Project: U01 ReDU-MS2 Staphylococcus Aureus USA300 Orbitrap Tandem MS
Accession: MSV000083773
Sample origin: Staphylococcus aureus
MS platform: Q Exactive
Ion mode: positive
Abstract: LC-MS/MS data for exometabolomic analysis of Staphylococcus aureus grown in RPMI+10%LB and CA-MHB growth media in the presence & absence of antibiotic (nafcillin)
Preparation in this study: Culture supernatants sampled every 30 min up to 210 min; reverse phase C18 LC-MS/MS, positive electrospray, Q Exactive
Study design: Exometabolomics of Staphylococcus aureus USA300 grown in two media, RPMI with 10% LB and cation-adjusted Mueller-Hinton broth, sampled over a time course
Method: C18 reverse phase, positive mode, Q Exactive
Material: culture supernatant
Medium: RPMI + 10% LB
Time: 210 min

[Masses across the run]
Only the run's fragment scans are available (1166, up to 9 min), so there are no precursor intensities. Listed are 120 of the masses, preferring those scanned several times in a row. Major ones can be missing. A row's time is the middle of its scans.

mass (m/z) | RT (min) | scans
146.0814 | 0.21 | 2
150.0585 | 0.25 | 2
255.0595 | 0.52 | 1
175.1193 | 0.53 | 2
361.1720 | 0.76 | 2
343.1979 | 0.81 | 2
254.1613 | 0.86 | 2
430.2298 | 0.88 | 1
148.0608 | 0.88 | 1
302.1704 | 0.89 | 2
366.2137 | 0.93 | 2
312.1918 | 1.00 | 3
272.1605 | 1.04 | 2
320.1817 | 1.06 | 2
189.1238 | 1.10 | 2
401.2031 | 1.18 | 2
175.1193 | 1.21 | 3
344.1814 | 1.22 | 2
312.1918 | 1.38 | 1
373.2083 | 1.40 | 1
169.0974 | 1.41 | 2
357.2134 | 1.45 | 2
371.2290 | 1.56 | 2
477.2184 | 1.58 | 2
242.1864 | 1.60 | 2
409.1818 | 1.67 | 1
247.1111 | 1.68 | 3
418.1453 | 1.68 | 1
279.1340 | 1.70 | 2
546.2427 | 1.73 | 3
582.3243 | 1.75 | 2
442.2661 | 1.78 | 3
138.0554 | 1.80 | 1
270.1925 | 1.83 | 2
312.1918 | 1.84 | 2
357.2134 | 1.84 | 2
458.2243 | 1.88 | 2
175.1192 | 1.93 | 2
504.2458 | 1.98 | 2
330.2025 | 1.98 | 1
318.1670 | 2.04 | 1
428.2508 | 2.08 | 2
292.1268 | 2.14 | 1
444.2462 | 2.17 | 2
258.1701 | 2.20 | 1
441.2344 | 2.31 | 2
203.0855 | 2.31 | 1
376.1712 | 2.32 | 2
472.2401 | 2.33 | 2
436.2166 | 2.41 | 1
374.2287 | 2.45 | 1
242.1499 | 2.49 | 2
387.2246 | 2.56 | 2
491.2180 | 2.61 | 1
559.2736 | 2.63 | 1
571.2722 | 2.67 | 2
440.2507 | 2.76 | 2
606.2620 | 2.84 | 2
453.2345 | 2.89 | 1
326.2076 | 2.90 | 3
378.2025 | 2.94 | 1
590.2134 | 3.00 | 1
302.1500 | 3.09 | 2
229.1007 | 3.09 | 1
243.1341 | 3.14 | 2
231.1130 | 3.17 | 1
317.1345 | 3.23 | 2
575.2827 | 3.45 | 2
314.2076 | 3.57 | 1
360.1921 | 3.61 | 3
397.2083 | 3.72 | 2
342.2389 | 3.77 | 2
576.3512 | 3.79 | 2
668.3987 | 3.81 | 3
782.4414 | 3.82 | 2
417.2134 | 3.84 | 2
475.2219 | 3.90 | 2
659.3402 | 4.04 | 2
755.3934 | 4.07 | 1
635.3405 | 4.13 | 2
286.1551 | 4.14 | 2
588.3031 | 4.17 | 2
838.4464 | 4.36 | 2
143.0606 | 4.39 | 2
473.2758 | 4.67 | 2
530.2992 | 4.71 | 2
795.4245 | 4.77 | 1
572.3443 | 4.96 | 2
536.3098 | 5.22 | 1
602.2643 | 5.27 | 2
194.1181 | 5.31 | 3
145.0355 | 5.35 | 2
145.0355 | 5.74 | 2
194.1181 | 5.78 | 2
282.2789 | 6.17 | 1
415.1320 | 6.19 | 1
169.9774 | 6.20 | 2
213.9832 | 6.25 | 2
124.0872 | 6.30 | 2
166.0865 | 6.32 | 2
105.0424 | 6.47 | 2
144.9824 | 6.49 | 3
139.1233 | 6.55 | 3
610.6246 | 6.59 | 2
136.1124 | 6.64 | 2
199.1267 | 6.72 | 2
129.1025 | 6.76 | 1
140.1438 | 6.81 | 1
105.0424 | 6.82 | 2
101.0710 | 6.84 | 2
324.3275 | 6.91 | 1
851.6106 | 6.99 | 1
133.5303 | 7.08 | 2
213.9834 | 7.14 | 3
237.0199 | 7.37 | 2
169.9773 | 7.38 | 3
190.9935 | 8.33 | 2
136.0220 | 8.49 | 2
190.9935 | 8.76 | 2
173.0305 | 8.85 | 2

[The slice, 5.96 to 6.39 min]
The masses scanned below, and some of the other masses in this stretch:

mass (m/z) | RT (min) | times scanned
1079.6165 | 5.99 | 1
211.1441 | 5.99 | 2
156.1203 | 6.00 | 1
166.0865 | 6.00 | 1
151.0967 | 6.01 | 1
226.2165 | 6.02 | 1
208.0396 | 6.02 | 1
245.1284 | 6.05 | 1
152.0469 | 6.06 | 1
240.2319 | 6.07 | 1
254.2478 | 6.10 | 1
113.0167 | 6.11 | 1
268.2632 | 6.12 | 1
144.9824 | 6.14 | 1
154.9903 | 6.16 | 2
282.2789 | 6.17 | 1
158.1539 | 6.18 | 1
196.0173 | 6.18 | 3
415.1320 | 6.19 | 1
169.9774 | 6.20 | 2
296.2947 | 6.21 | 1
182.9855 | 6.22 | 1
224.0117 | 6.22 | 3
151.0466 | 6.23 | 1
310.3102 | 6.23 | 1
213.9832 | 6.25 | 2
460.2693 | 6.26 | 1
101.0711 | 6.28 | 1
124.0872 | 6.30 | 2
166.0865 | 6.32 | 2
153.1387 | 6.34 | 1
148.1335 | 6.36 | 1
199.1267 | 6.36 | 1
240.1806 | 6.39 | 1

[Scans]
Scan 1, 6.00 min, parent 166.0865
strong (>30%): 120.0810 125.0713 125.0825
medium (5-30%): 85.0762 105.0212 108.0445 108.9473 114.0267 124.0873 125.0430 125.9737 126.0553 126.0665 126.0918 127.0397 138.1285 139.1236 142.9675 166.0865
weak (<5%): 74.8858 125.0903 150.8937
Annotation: C9H12NO2+; most likely C9H11NO2 as [M+H]+. No structure assigned.
Possible structures for C9H11NO2 [M+H]+ (probability): 0.35 Phenylalanine, NC(Cc1ccccc1)C(=O)O | 0.07 phenyl-Alanine, CC(Nc1ccccc1)C(=O)O | 0.58 none of these
Annotated peaks: 166.0865 C9H12NO2+ precursor | 126.0553 C6H8NO2+ (loss of C3H4) | 120.0810 C8H10N+ (loss of CH2O2) | 108.0445 C6H6NO+ (loss of C3H6O)

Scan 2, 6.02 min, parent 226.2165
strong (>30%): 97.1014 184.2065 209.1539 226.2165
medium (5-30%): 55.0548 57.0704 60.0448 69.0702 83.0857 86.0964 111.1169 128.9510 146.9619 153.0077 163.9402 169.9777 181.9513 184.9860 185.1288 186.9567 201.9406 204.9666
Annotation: Best ion formula, uncertain: C14H28NO+. The call may need more than this one scan.

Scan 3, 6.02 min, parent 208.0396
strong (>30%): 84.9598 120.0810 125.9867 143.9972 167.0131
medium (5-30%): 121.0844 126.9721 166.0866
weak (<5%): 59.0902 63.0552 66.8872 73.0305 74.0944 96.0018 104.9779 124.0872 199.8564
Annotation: Unknown.

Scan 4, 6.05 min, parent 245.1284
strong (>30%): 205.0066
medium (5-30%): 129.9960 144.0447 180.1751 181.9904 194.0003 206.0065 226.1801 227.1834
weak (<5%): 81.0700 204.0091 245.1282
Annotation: Best ion formula, uncertain: C14H17N2O2+. A better scan would help confirm this. Some main peaks are unassigned, so the spectrum may be mixed.

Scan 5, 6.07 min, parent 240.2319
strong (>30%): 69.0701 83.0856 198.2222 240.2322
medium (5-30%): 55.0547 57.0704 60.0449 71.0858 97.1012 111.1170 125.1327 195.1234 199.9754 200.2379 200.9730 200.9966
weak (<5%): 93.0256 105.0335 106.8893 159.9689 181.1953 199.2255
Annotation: The ion is C15H30NO+.
Annotated peaks: 240.2322 C15H30NO+ precursor | 198.2222 C13H28N+ (loss of C2H2O) | 181.1953 C13H25+ (loss of C2H5NO) | 125.1327 C9H17+ | 111.1170 C8H15+ | 97.1012 C7H13+ | 83.0856 C6H11+ | 71.0858 C5H11+ | 69.0701 C5H9+ | 60.0449 C2H6NO+ | 57.0704 C4H9+ | 55.0547 C4H7+

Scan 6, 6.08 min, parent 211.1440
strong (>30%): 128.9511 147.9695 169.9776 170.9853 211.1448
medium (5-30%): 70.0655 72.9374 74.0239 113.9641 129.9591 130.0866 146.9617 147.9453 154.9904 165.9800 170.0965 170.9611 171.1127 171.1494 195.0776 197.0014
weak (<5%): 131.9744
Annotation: The ion is C11H19N2O2+. A better scan would help confirm this. Some main peaks are unassigned, so the spectrum may be mixed.

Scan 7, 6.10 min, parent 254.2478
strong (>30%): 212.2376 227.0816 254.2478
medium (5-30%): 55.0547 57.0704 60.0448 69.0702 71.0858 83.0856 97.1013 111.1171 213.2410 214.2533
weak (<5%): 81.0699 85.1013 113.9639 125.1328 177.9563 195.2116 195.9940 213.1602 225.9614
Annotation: C16H32NO+; most likely C16H31NO as [M+H]+. No structure assigned.
Annotated peaks: 254.2478 C16H32NO+ precursor | 212.2376 C14H30N+ (loss of C2H2O) | 195.2116 C14H27+ (loss of C2H5NO) | 125.1328 C9H17+ | 111.1171 C8H15+ | 97.1013 C7H13+ | 85.1013 C6H13+ | 83.0856 C6H11+ | 81.0699 C6H9+ | 71.0858 C5H11+ | 69.0702 C5H9+ | 60.0448 C2H6NO+ | 57.0704 C4H9+ | 55.0547 C4H7+

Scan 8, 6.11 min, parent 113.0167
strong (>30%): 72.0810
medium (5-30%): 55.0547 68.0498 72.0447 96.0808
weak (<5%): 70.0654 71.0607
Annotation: Not annotated.

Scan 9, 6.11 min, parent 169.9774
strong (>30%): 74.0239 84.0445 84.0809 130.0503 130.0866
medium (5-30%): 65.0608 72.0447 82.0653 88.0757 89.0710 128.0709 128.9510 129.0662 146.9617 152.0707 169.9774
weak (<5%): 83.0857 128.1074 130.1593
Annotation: Low-mass fragments fit 74.0239 C2H4NO2+.

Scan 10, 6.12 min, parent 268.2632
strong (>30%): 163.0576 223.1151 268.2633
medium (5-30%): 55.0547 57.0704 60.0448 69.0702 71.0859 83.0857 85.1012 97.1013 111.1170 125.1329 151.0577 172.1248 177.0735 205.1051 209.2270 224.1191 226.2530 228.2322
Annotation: Best ion formula, uncertain: C17H34NO+.

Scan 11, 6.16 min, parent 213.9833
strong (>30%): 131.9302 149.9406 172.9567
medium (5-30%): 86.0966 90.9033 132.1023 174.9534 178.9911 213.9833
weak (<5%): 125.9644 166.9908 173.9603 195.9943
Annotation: Reads as inorganic or metal-containing ion.

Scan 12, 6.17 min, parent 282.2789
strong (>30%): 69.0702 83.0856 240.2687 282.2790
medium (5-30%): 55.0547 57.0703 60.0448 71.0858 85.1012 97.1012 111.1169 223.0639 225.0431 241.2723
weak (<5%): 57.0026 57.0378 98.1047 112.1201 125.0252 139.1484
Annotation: The ion is C18H36NO+.
Possible structures (probability): 0.44 N-[(E)-hexadec-2-enyl]acetamide, CCCCCCCCCCCCCC=CCNC(C)=O as [M+H]+ | 0.08 N-[(2S,3R)-3-hydroxyhexadecan-2-yl]acetamide, CCCCCCCCCCCCCC(O)C(C)NC(C)=O as [M+H-H2O]+ | 0.48 none of these
Annotated peaks: 282.2790 C18H36NO+ precursor | 240.2687 C16H34N+ (loss of C2H2O) | 139.1484 C10H19+ | 111.1169 C8H15+ | 97.1012 C7H13+ | 85.1012 C6H13+ | 83.0856 C6H11+ | 71.0858 C5H11+ | 69.0702 C5H9+ | 60.0448 C2H6NO+ | 57.0703 C4H9+ | 55.0547 C4H7+

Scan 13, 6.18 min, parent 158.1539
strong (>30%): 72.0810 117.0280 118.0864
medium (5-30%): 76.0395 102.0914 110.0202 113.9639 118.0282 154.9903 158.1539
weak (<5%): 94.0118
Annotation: C9H20NO+; most likely C9H19NO as [M+H]+. No structure assigned.

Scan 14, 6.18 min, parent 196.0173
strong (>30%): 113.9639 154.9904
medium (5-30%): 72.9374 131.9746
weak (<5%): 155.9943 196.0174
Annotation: Reads as inorganic or metal-containing ion.

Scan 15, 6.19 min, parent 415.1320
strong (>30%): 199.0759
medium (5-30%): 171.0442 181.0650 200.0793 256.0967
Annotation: C21H22N2O5S, seen as [M+H]+; assigned to nafcillin, CCOc1ccc2ccccc2c1C(O)=NC1C(=O)N2C1SC(C)(C)C2C(=O)O. Class: Carboxylic acids and derivatives.
Possible structures for C21H22N2O5S [M+H]+ (probability): 0.96 nafcillin, CCOc1ccc2ccccc2c1C(O)=NC1C(=O)N2C1SC(C)(C)C2C(=O)O | 0.04 none of these
Annotated peaks: 256.0967 C15H14NO3+

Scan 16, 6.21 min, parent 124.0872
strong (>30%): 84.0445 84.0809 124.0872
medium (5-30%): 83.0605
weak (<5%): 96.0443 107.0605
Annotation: C6H10N3+; most likely C6H9N3 as [M+H]+. No structure assigned.

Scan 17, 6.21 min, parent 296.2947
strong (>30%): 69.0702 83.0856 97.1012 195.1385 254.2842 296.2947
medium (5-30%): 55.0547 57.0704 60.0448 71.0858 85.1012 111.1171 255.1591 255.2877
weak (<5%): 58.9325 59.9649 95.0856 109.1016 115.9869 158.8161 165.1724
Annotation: Best ion formula, uncertain: C19H38NO+.
Annotated peaks: 296.2947 C19H38NO+ precursor | 254.2842 C17H36N+ (loss of C2H2O) | 111.1171 C8H15+ | 109.1016 C8H13+ | 97.1012 C7H13+ | 95.0856 C7H11+ | 85.1012 C6H13+ | 83.0856 C6H11+ | 71.0858 C5H11+ | 69.0702 C5H9+ | 60.0448 C2H6NO+ | 57.0704 C4H9+ | 55.0547 C4H7+

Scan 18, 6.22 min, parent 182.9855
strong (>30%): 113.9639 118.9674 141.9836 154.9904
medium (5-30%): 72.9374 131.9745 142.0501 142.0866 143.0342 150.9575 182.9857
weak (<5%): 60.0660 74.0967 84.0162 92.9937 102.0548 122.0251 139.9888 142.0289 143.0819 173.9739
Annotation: Reads as inorganic or metal-containing ion.

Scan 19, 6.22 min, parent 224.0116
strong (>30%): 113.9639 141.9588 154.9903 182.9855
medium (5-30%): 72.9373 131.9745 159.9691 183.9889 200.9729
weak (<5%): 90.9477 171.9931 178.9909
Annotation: Reads as inorganic or metal-containing ion.

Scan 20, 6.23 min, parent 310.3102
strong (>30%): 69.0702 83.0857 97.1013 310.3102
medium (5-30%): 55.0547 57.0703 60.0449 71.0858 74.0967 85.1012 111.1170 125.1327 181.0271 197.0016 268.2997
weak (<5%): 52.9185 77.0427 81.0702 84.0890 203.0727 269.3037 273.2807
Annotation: The ion is C20H40NO+.
Annotated peaks: 310.3102 C20H40NO+ precursor | 268.2997 C18H38N+ (loss of C2H2O) | 125.1327 C9H17+ | 111.1170 C8H15+ | 97.1013 C7H13+ | 85.1012 C6H13+ | 83.0857 C6H11+ | 81.0702 C6H9+ | 74.0967 C4H12N+ | 71.0858 C5H11+ | 69.0702 C5H9+ | 60.0449 C2H6NO+ | 57.0703 C4H9+ | 55.0547 C4H7+

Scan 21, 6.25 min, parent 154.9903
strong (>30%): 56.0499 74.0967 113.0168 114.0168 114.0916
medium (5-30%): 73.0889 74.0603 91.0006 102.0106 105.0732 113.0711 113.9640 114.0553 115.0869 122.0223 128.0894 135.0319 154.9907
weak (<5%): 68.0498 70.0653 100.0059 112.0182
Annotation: Unassigned.

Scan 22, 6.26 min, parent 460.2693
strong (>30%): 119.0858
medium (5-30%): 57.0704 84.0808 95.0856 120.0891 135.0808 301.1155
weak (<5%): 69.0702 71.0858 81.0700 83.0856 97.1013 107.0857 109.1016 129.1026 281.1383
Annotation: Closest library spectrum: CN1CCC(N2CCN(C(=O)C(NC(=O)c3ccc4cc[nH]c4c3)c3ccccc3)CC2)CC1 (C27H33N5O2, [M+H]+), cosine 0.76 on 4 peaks; too weak to name it. Tentative formulas, best first: C26H38NO6+, score 0.69. If C26H38NO6+: fragment formulas: 135.0808 C9H11O+, 119.0858 C9H11+, 109.1016 C8H13+, 107.0857 C8H11+, 95.0856 C7H11+, 84.0808 C5H10N+, 81.0700 C6H9+, 69.0702 C5H9+, 57.0704 C4H9+.

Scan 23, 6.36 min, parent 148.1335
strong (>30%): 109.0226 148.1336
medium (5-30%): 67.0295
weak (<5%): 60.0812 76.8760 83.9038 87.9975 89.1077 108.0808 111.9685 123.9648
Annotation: Low-mass fragments fit 89.1077 C4H13N2+.

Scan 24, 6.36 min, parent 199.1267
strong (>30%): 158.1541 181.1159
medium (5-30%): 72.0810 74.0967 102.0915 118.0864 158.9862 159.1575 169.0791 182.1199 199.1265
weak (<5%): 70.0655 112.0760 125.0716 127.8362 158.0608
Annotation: Mass differences fit H2O to 181.1159. Low-mass fragments fit 74.0967 C4H12N+, 72.0810 C4H10N+.

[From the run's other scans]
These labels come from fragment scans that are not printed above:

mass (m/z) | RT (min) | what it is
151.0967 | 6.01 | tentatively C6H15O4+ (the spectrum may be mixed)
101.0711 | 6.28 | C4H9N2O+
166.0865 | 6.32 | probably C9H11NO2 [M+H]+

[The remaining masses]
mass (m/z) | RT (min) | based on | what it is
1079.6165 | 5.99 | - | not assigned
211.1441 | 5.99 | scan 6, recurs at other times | probably C11H19N2O2+ (the spectrum may be mixed) (perhaps background, or a peak's tail)
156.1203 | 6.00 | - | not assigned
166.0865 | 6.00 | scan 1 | probably C9H11NO2 [M+H]+
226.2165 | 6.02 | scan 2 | tentatively C14H28NO+
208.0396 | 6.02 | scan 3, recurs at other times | not assigned (perhaps background, or a peak's tail)
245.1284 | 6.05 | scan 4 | tentatively C14H17N2O2+ (the spectrum may be mixed)
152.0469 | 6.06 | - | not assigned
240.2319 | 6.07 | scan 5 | C15H30NO+
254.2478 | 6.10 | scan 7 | probably C16H31NO [M+H]+
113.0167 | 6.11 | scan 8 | not assigned
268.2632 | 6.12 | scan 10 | tentatively C17H34NO+
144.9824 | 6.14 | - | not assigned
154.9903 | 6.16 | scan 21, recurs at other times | not assigned (perhaps background, or a peak's tail)
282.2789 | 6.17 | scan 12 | C18H36NO+
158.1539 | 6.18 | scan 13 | probably C9H19NO [M+H]+
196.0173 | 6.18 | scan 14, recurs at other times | probably an inorganic or metal-containing ion (perhaps background, or a peak's tail)
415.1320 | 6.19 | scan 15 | nafcillin, C21H22N2O5S [M+H]+
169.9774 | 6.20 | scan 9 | not assigned
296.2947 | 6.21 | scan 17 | tentatively C19H38NO+
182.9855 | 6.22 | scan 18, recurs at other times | probably an inorganic or metal-containing ion (perhaps background, or a peak's tail)
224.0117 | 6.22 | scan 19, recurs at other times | probably an inorganic or metal-containing ion (perhaps background, or a peak's tail)
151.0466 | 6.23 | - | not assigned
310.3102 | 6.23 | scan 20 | C20H40NO+
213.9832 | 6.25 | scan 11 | probably an inorganic or metal-containing ion
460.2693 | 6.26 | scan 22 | not assigned
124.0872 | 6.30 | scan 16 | probably C6H9N3 [M+H]+
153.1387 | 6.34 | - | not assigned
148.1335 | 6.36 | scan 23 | not assigned
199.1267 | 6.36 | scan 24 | not assigned
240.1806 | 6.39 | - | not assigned